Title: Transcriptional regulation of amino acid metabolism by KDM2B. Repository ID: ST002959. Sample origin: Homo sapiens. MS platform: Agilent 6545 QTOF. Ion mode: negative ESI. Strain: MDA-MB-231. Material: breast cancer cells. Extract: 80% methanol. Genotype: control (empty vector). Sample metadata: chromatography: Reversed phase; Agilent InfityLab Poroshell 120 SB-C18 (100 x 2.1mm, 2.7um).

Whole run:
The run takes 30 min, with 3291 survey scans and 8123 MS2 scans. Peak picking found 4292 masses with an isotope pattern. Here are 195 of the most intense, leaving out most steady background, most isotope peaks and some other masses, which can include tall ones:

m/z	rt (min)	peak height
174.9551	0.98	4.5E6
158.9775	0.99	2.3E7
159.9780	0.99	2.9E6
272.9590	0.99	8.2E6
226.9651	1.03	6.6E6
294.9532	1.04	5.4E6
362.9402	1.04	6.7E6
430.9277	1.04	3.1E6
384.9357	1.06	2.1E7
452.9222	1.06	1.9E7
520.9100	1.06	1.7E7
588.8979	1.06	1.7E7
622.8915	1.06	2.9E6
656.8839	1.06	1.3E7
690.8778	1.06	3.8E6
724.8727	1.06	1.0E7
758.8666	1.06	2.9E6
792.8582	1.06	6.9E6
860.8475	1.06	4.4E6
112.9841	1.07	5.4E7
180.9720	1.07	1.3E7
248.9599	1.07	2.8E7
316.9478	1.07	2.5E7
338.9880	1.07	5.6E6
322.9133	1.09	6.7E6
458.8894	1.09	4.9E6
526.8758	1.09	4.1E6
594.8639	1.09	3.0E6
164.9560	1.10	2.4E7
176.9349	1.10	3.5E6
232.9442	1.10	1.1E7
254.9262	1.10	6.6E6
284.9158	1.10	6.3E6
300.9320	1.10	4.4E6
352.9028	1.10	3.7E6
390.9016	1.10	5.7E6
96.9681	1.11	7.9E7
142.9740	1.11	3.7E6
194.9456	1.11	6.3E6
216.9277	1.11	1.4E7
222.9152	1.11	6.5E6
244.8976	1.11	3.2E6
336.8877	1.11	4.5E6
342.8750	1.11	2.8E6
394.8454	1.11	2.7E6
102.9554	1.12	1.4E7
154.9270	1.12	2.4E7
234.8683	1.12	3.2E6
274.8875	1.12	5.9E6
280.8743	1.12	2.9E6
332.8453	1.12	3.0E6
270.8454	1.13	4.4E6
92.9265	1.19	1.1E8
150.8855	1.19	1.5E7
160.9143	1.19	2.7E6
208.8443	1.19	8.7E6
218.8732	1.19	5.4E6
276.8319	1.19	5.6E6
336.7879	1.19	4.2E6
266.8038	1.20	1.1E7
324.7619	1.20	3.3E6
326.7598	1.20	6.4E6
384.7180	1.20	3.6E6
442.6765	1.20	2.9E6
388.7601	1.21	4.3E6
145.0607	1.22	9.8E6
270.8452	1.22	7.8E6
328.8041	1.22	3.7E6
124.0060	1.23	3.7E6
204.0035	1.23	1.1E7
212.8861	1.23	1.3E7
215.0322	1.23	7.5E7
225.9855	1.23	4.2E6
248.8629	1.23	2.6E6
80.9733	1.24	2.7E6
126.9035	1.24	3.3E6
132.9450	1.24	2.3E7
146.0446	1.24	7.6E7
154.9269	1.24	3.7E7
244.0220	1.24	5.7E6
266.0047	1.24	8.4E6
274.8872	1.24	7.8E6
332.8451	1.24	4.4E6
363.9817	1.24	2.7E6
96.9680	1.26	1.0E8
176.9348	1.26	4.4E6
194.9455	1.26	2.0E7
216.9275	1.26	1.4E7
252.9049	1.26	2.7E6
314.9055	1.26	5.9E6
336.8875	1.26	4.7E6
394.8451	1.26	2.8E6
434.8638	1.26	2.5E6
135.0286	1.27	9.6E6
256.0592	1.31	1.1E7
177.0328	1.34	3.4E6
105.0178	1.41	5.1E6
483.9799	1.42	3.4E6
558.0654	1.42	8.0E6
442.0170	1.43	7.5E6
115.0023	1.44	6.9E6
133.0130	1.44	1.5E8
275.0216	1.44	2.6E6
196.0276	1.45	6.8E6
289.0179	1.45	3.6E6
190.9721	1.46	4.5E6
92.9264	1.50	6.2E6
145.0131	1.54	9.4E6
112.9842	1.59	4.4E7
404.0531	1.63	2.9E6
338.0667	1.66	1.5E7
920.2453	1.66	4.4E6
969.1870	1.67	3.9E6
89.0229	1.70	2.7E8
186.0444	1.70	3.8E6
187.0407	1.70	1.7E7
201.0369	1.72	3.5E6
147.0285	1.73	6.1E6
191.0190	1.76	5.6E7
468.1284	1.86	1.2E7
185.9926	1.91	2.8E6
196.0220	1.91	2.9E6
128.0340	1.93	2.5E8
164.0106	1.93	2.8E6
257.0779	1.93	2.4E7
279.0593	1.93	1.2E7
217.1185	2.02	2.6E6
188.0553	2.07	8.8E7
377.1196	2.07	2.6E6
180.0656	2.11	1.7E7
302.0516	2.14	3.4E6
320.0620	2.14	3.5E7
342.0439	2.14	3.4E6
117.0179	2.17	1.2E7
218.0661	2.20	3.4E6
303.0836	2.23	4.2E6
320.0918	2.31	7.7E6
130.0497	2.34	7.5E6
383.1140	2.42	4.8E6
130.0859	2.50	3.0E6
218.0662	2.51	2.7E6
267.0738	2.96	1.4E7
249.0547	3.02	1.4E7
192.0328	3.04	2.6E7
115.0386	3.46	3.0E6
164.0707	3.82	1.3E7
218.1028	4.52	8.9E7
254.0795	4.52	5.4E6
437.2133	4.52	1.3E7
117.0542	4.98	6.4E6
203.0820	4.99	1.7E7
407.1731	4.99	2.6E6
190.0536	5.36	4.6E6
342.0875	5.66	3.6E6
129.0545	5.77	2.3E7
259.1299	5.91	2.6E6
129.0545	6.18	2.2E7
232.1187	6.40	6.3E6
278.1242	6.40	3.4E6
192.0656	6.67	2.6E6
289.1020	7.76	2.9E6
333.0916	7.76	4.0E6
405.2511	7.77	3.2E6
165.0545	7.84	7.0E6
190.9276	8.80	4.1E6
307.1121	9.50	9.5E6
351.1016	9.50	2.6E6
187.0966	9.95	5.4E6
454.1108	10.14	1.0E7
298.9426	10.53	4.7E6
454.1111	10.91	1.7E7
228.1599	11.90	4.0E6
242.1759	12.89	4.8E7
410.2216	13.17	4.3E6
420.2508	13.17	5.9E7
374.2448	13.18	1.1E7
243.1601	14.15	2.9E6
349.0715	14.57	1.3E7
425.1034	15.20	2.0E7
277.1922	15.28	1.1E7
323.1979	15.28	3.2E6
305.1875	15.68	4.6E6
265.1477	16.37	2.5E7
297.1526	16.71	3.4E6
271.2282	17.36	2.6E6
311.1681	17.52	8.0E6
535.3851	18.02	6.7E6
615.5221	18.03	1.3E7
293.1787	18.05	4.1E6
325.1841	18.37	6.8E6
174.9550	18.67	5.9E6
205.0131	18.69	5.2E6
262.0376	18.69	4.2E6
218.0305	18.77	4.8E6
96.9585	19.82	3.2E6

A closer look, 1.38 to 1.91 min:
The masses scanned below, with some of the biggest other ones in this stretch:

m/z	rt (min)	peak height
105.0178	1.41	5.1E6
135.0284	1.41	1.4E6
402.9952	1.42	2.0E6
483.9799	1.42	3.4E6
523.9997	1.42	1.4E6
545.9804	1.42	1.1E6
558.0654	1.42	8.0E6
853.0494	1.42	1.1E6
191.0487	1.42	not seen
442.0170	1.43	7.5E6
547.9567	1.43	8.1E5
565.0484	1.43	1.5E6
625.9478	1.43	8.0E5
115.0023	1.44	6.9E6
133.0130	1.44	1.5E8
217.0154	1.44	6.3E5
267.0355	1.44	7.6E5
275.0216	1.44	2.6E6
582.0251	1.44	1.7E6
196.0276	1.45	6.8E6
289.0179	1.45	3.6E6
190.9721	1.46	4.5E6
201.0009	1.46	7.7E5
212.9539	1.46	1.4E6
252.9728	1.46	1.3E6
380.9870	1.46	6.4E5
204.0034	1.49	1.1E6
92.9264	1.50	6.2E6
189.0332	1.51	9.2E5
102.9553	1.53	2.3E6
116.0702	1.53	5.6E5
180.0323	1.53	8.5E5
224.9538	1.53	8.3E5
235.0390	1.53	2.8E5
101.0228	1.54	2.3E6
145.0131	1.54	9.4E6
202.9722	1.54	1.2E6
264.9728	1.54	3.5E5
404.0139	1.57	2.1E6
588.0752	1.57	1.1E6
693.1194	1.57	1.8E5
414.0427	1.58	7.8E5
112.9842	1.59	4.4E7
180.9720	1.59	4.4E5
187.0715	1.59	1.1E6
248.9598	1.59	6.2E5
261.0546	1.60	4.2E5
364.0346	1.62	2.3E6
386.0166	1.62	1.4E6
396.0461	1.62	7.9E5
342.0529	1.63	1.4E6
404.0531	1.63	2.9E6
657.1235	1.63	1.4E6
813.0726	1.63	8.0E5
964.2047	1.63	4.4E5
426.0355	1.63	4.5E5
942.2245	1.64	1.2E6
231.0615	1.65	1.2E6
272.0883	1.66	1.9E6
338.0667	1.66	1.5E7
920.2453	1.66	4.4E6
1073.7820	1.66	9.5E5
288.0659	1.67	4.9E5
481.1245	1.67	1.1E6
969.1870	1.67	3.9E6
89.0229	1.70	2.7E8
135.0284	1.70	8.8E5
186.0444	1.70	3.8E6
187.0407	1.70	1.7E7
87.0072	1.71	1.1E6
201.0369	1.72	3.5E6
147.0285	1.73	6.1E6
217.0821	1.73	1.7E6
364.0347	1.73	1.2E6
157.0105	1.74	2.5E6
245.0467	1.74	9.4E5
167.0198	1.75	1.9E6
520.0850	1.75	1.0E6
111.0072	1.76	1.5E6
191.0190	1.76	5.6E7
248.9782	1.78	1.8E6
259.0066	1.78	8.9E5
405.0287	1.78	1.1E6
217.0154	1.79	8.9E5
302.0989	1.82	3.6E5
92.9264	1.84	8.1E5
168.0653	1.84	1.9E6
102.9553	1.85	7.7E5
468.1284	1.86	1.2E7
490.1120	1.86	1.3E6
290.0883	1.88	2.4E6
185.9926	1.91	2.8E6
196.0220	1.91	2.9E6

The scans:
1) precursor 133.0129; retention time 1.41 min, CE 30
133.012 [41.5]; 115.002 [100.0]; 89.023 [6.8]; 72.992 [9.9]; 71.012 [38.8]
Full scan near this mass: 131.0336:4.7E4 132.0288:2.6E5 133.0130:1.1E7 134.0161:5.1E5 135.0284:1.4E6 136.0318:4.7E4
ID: Precursor loses H2O to 115.002. No formula scored well. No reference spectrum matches.

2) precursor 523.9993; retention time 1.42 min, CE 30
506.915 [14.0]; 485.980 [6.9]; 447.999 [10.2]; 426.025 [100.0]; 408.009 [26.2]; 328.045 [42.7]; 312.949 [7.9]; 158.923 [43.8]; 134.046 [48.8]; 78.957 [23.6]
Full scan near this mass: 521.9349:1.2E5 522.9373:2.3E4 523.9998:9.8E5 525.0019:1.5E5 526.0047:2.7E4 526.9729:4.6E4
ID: Assigned product ions: 485.980 C7H15N5O14P3-, 408.009 C8H17N3O10P3-, 328.045 C8H16N3O7P2-, 78.957 O3P-. Tentative composition C10H17N5O14P3-.

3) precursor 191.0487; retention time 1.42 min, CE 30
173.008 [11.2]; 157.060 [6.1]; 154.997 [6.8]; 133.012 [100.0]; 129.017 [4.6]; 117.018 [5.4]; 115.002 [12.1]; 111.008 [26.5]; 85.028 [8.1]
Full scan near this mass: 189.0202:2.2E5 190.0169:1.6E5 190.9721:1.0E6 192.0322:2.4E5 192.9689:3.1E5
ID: No formula scored well. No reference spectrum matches.

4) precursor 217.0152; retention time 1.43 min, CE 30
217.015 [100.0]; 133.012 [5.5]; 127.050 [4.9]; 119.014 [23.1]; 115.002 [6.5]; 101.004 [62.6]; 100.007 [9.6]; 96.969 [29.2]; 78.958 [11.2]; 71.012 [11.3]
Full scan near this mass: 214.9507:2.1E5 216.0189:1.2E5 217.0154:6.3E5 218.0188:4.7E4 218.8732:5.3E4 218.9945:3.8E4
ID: No formula scored well. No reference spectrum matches.

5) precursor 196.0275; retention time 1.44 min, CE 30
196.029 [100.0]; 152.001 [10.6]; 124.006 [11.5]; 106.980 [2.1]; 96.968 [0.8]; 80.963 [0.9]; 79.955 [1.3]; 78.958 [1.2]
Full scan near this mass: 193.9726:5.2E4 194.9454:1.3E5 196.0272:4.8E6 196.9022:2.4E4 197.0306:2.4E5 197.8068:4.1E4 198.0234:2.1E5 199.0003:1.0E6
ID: Candidate ion formulas, none certain: C5H10NO5S- 0.70. Top candidate: [M-H]- of C5H11NO5S. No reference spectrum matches.

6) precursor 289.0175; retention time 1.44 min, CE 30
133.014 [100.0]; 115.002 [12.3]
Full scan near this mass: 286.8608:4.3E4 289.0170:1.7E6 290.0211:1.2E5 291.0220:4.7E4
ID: Tentative composition C10H9O10-. Confidence 0.56.
Possible structures for C10H10O10 [M-H]- (probability): O=CCC1(O)CC(=O)OC(C(=O)O)CC(=O)OOC1=O, p=10% | 1,4,7,10,13-pentaoxacyclopentadecane-2,5,8,11,14-pentone, O=C1COC(=O)COC(=O)COC(=O)COC(=O)CO1, p=4% | not listed, p=86%

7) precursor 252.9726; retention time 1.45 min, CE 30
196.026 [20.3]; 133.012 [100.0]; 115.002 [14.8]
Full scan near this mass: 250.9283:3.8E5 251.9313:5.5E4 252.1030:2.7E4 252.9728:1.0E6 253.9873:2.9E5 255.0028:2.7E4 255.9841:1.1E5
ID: Likely formula C4H9O9P ([M+Na-2H]-, ion C4H7NaO9P-). This ion alone may not settle the call. Confidence 0.79.

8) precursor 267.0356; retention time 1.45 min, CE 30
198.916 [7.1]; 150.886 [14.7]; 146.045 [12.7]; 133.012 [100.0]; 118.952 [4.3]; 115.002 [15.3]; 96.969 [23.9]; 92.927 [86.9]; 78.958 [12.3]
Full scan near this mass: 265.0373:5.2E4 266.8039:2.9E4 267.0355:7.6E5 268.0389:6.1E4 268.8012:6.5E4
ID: The ion is C8H11O10-. This ion alone may not settle the call. Some main peaks are unassigned, so the spectrum may be mixed.

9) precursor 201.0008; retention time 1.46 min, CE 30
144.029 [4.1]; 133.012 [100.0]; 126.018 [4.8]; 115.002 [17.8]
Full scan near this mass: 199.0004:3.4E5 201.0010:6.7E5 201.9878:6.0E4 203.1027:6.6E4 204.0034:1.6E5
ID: Tentative composition C5H6NaO7-. This ion alone may not settle the call. Confidence 0.74.

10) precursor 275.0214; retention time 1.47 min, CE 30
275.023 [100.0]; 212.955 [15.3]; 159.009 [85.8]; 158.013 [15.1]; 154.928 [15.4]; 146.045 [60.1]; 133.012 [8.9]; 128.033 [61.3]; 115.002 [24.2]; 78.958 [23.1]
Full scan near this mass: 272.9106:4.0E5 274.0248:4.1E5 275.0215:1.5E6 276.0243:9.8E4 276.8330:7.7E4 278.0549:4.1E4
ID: No formula scored well. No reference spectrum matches.

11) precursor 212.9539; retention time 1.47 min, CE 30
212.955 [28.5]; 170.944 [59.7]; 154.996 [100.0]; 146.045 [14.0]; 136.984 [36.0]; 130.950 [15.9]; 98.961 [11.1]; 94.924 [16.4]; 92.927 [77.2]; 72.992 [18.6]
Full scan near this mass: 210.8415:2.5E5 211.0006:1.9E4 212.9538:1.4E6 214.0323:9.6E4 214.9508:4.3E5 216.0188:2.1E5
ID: Reads as inorganic or metal-containing ion. Confidence 0.80.

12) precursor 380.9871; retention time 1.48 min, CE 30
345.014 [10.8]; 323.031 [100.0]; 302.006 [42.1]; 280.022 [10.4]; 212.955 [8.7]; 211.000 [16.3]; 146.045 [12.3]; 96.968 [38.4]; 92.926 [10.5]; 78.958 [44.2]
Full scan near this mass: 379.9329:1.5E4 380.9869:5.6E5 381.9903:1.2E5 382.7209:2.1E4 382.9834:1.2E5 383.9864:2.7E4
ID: No formula scored well. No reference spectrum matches.

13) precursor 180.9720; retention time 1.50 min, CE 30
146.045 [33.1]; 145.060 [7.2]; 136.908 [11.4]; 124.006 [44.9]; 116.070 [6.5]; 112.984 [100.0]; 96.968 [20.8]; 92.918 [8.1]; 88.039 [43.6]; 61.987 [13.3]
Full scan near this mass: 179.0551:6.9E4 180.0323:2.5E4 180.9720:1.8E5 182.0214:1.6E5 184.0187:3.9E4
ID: Reads as inorganic or metal-containing ion. Confidence 0.80.

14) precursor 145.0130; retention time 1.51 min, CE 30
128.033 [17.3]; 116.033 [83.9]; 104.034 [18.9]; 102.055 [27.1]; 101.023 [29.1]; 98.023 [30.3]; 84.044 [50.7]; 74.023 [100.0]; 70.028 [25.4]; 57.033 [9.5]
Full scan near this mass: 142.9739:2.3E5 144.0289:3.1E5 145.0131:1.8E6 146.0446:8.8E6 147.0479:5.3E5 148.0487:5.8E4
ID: Precursor loses CO2 to 101.023. No formula scored well. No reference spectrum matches.

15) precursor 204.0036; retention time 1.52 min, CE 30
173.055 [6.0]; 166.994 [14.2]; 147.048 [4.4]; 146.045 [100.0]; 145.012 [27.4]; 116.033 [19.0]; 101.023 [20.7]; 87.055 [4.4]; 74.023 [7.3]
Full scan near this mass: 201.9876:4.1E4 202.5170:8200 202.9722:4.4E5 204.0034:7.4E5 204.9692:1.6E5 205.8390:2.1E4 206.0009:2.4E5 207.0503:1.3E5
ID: No formula scored well. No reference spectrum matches.

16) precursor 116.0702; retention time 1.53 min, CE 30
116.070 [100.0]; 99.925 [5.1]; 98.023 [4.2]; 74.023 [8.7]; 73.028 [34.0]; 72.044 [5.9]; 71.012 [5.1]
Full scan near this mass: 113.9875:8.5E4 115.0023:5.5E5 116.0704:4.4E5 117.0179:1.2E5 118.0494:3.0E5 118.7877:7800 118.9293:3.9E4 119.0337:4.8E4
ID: Precursor loses C3H6 to 74.023, C2H7N to 71.012. No formula scored well. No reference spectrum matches.

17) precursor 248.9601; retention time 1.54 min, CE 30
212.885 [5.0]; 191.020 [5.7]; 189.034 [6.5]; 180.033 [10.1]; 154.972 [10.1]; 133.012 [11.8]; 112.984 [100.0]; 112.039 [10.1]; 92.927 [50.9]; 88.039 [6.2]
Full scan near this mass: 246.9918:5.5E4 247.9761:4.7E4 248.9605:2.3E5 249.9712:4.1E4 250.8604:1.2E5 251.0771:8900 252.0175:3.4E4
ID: The ion is C4F6NaO4-. This ion alone may not settle the call. Confidence 0.94.

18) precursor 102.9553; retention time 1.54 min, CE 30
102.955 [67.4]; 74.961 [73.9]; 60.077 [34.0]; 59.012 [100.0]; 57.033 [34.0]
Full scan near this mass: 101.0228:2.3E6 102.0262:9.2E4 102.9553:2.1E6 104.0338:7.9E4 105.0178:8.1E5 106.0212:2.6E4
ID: Reads as inorganic or metal-containing ion. This scan alone may not settle the call. Confidence 0.78.

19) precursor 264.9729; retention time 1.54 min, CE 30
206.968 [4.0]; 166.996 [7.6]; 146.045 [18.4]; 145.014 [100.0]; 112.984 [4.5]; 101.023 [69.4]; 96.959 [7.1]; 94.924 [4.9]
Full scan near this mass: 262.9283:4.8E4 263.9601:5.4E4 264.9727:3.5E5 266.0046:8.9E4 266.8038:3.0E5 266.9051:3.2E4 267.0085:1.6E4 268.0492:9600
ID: Tentative composition CH7N4O8P2-. Possibly formed in the source. Some main peaks are unassigned, so the spectrum may be mixed.

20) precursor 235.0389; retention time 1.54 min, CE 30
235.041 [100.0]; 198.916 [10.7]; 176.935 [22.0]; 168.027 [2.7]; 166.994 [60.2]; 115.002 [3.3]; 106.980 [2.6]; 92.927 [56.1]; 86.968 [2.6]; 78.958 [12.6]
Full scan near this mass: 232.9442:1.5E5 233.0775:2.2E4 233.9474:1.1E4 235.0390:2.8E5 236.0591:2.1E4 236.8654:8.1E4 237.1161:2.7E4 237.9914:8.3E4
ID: Reads as inorganic or metal-containing ion. Confidence 0.80.

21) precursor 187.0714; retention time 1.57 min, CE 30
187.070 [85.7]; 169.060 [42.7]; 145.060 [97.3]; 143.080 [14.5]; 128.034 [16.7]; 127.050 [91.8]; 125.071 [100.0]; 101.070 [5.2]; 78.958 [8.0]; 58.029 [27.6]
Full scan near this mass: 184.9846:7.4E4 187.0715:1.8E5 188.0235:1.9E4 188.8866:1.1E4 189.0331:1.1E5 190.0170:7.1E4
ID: Losses: H2O (water) to 169.060, C2H2O (ketene) to 145.060, C5H7NO3 (pyroglutamic acid) to 58.029. C7H12N2O4, seen as [M-H]-. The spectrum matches Aceglutamide, CC(=O)NC(CCC(N)=O)C(=O)O (MSI level 2). Isomers are not excluded.

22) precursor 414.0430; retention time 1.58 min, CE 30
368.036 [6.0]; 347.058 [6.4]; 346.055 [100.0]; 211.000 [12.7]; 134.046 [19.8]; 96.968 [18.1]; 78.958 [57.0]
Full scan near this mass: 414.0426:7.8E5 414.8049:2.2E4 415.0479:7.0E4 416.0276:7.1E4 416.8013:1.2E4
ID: The ion is C11H14N5NaO9P-. This ion alone may not settle the call.

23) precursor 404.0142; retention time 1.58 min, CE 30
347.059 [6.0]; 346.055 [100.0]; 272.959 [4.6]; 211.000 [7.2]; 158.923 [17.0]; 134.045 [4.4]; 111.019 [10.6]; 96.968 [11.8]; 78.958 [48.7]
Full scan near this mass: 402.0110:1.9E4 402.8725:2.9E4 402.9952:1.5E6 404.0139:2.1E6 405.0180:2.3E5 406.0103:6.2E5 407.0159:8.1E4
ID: Tentative composition C10H13ClN5NaO7P-. This ion alone may not settle the call.

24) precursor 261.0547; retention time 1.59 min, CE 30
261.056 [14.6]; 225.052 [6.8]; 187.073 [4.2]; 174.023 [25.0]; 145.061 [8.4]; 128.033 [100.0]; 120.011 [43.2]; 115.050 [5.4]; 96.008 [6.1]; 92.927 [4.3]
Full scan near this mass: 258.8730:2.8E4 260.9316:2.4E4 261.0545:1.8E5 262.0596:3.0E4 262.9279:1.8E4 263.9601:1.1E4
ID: Tentative composition C9H13N2O5S-. The call may need more than this one scan. Confidence 0.77.

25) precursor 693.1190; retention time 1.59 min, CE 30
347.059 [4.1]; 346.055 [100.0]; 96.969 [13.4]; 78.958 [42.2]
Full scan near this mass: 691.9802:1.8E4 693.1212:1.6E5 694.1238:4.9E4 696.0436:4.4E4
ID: The ion is C20H27N10O14P2-. Confidence 0.98.

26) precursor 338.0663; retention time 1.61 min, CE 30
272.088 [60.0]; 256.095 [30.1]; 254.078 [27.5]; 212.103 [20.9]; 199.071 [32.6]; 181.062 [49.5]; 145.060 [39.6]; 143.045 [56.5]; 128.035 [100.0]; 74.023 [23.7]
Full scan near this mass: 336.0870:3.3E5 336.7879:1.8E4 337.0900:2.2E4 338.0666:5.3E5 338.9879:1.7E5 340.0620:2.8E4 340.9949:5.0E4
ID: Fragment formulas: 272.088 C10H14N3O6-, 145.060 C5H9N2O3-, 143.045 C5H7N2O3-, 128.035 C5H6NO3-. Likely NC(CCC(=O)NC(CS(=O)O)C(=O)NCC(=O)O)C(=O)O or a close isomer (C10H17N3O8S, [M-H]-). Confidence 0.70.

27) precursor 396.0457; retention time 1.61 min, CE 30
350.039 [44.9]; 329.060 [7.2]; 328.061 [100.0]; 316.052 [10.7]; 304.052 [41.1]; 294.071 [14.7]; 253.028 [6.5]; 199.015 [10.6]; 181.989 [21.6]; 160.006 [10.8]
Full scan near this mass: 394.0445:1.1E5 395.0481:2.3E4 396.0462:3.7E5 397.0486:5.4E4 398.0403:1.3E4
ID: Precursor loses CH2O2 to 350.039. No formula scored well. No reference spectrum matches.

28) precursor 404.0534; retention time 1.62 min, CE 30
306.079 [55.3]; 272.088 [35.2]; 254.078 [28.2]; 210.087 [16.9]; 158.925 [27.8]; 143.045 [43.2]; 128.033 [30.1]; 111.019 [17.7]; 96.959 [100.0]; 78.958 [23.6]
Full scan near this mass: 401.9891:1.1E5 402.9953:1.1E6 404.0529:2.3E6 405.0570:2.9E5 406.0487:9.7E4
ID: Candidate ion formulas, none certain: C15H13F3N3O5S- 0.16. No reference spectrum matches.

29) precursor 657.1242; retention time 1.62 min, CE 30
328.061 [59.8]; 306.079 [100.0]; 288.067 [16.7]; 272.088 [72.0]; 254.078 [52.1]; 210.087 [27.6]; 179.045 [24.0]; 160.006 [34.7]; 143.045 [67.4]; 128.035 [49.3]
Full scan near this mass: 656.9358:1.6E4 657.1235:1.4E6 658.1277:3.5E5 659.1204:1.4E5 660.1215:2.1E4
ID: Possibly a dimer of the ion at 328.061. No formula scored well. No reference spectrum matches.

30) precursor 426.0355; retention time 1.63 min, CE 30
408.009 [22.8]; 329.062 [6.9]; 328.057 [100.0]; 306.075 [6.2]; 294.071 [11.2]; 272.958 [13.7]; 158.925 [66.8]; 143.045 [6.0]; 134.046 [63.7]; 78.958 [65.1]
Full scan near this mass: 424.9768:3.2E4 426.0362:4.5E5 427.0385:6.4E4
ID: Precursor loses H3PO4 to 328.057. No formula scored well. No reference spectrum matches.

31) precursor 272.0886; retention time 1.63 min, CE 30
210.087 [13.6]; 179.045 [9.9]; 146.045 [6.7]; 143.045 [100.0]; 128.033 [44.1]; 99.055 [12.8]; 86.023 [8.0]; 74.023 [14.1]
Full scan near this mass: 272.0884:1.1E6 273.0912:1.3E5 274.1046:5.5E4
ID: Appears at about the same time as scan 26, whose fragments include this mass, so it may be a piece broken off in the ion source. Going by this scan only: The ion is C10H14N3O6-. Confidence 1.00.

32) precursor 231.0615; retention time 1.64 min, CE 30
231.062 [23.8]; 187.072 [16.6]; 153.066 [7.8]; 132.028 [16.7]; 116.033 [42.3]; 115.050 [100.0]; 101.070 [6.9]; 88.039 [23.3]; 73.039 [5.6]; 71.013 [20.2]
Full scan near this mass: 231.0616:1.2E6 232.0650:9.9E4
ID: Likely 2-[(2-acetamidoacetyl)amino]butanedioic acid, CC(=O)NCC(=O)NC(CC(=O)O)C(=O)O or a close isomer (C8H12N2O6, [M-H]-). Confidence 0.75. Likely class: Carboxylic acids and derivatives.

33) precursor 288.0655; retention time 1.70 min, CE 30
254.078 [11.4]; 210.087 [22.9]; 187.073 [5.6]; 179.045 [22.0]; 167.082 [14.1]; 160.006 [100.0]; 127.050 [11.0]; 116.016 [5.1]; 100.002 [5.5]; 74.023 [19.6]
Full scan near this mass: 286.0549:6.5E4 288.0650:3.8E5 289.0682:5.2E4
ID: Likely formula C10H15N3O5S ([M-H]-, ion C10H14N3O5S-). Confidence 0.95. Likely class: Carboxylic acids and derivatives.
Possible structures for C10H15N3O5S [M-H]- (probability): O=C(O)CNC(=O)C(CS)NC(=O)C1CCC(=O)N1 (in silico), p=12% | O=C(O)CNC(=O)C(CS)NC1=NC(C(=O)O)CC1, p=5% | NC(CCC1=NC(C(=O)NCC(=O)O)CS1)C(=O)O, p=5% | NC1CCC(=O)NC(C(=O)NCC(=O)O)CSC1=O, p=4% | O=C(O)CNC(=O)C1CSC2(CCC(C(=O)O)N2)N1, p=3% | not listed, p=71%

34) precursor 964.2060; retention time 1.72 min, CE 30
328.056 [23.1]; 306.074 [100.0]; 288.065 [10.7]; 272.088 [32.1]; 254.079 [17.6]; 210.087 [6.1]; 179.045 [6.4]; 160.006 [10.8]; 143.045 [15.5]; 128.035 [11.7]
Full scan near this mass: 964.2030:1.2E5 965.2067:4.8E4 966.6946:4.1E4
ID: No formula scored well. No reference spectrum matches.

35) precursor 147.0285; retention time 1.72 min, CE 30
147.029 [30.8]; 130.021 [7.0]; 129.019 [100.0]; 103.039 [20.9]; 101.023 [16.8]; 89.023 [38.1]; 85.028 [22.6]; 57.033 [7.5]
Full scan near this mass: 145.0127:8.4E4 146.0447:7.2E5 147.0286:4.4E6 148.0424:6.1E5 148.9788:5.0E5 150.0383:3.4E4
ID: Assigned product ions: 129.019 C5H5O4-, 85.028 C4H5O2-. The ion is C5H7O5-. Confidence 0.92. Likely class: Hydroxy acids and derivatives.

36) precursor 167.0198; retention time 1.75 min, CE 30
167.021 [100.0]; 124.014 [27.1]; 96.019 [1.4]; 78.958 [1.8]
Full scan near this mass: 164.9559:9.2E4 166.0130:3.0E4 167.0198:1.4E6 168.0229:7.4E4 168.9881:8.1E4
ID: Peaks explained: 124.014 C4H2N3O2-, 96.019 C3H2N3O-. C5H4N4O3, seen as [M-H]-; assigned to Uric acid, O=c1[nH]c(=O)c2[nH]c(O)nc2[nH]1. Confidence 0.95.
Possible structures for C5H4N4O3 [M-H]- (probability): Uric acid, O=c1[nH]c(=O)c2[nH]c(O)nc2[nH]1, p=95% | not listed, p=5%

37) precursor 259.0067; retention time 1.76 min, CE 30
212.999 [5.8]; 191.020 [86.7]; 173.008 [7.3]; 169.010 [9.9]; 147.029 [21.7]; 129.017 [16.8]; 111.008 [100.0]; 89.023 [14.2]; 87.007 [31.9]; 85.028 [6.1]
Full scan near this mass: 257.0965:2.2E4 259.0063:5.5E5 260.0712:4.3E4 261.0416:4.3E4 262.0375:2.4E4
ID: The ion is C7H8NaO9-. Confidence 0.98. Likely class: Carboxylic acids and derivatives. This ion alone may not settle the call.

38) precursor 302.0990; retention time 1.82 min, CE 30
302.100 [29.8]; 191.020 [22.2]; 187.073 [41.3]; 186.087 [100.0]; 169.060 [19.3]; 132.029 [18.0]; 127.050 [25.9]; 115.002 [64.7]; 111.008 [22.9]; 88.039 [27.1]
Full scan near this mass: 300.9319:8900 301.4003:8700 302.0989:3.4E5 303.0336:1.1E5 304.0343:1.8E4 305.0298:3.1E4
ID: The ion is C11H16N3O7-. Confidence 0.99.

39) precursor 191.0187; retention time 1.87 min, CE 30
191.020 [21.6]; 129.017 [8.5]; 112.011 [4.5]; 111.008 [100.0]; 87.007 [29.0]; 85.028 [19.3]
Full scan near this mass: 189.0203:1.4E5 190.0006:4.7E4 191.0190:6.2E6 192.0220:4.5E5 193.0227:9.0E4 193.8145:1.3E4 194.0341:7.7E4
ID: Fragment formulas: 129.017 C5H5O4-, 111.008 C5H3O3-, 85.028 C4H5O2-. Putatively Citric acid (C6H8O7, [M-H]-): O=C(O)CC(O)(CC(=O)O)C(=O)O

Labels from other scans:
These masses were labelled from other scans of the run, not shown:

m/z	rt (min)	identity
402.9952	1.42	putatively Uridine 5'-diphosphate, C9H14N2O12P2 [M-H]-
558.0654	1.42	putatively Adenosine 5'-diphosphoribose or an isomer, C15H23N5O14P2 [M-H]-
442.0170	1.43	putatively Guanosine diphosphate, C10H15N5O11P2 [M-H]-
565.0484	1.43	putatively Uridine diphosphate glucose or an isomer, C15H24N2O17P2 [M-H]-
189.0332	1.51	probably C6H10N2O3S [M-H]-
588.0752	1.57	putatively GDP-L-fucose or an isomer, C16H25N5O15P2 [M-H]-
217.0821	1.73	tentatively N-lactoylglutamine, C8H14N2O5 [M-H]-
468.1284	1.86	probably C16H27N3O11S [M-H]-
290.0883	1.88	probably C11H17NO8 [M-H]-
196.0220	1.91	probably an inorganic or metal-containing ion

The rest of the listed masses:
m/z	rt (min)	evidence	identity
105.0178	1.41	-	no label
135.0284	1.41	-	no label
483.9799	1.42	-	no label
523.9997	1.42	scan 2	tentatively C10H17N5O14P3-
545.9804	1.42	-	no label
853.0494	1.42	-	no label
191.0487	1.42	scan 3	no label
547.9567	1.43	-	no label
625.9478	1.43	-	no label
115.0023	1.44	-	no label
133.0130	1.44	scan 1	no label
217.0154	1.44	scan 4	no label
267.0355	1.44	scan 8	probably C8H11O10- (the spectrum may be mixed)
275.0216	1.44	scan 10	no label
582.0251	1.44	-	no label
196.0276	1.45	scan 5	no label
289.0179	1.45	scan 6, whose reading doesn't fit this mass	no label
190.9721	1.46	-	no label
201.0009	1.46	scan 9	tentatively C5H6NaO7-
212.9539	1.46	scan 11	probably an inorganic or metal-containing ion
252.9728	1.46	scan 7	probably C4H9O9P [M+Na-2H]-
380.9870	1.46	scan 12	no label
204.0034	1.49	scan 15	no label
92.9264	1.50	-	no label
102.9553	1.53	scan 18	probably an inorganic or metal-containing ion
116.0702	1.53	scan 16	no label
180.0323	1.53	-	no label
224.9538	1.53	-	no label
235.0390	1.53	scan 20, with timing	probably [M+HCOO]- of the molecule that gives 189.0332 (C6H10N2O3S)
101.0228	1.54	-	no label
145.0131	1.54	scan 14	no label
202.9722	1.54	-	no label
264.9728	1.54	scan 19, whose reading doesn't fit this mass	no label
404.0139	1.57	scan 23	tentatively C10H13ClN5NaO7P-
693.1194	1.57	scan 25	C20H27N10O14P2-
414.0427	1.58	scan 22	probably C11H14N5NaO9P-
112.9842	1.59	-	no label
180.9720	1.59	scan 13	probably an inorganic or metal-containing ion
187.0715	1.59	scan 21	putatively Aceglutamide, C7H12N2O4 [M-H]-
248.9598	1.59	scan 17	probably C4F6NaO4-
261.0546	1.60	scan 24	tentatively C9H13N2O5S-
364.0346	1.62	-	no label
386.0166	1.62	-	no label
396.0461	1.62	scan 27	no label
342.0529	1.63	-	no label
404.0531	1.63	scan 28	no label
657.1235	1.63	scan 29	no label
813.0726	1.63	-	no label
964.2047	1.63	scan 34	no label
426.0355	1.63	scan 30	no label
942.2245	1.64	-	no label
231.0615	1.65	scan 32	likely 2-[(2-acetamidoacetyl)amino]butanedioic acid or an isomer, C8H12N2O6 [M-H]-
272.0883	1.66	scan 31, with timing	C10H14N3O6-, probably an in-source fragment of the molecule that gives 338.0667 (likely NC(CCC(=O)NC(CS(=O)O)C(=O)NCC(=O)O)C(=O)O or an isomer)
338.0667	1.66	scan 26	likely NC(CCC(=O)NC(CS(=O)O)C(=O)NCC(=O)O)C(=O)O or an isomer, C10H17N3O8S [M-H]-
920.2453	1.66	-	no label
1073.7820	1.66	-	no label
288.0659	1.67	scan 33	probably C10H15N3O5S [M-H]-
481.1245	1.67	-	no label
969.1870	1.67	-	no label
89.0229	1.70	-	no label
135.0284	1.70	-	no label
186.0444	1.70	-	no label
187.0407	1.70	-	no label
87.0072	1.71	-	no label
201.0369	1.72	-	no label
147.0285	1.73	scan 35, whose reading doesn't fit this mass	no label
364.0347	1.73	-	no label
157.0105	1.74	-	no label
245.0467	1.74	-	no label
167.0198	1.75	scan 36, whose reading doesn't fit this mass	no label
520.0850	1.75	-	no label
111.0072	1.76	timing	probably an in-source fragment of the molecule that gives 191.0190 (putatively Citric acid)
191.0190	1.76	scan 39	putatively Citric acid, C6H8O7 [M-H]-
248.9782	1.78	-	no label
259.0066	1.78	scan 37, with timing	probably [M-H+HCOONa]- of the molecule that gives 191.0190 (putatively Citric acid)
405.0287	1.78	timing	probably [2M+Na-2H]- of the molecule that gives 191.0190 (putatively Citric acid)
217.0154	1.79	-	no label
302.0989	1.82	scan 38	C11H16N3O7-
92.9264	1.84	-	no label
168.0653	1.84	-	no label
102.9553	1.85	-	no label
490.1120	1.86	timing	probably [M+Na-2H]- of the molecule that gives 468.1284 (C16H27N3O11S)
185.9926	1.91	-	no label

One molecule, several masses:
- At 1.51 min, 2 masses probably come from one molecule, C6H10N2O3S: 189.0332 [M-H]- and 235.0390 [M+HCOO]-.
- At 1.66 min, 2 masses probably come from one molecule, likely NC(CCC(=O)NC(CS(=O)O)C(=O)NCC(=O)O)C(=O)O or an isomer (C10H17N3O8S): 338.0667 [M-H]- and 272.0883 fragment.
- At 1.76 min, 4 masses probably come from one molecule, putatively Citric acid (C6H8O7): 191.0190 [M-H]-, 259.0066 [M-H+HCOONa]-, 405.0287 [2M+Na-2H]- and 111.0072 fragment.
- At 1.86 min, 2 masses probably come from one molecule, C16H27N3O11S: 468.1284 [M-H]- and 490.1120 [M+Na-2H]-.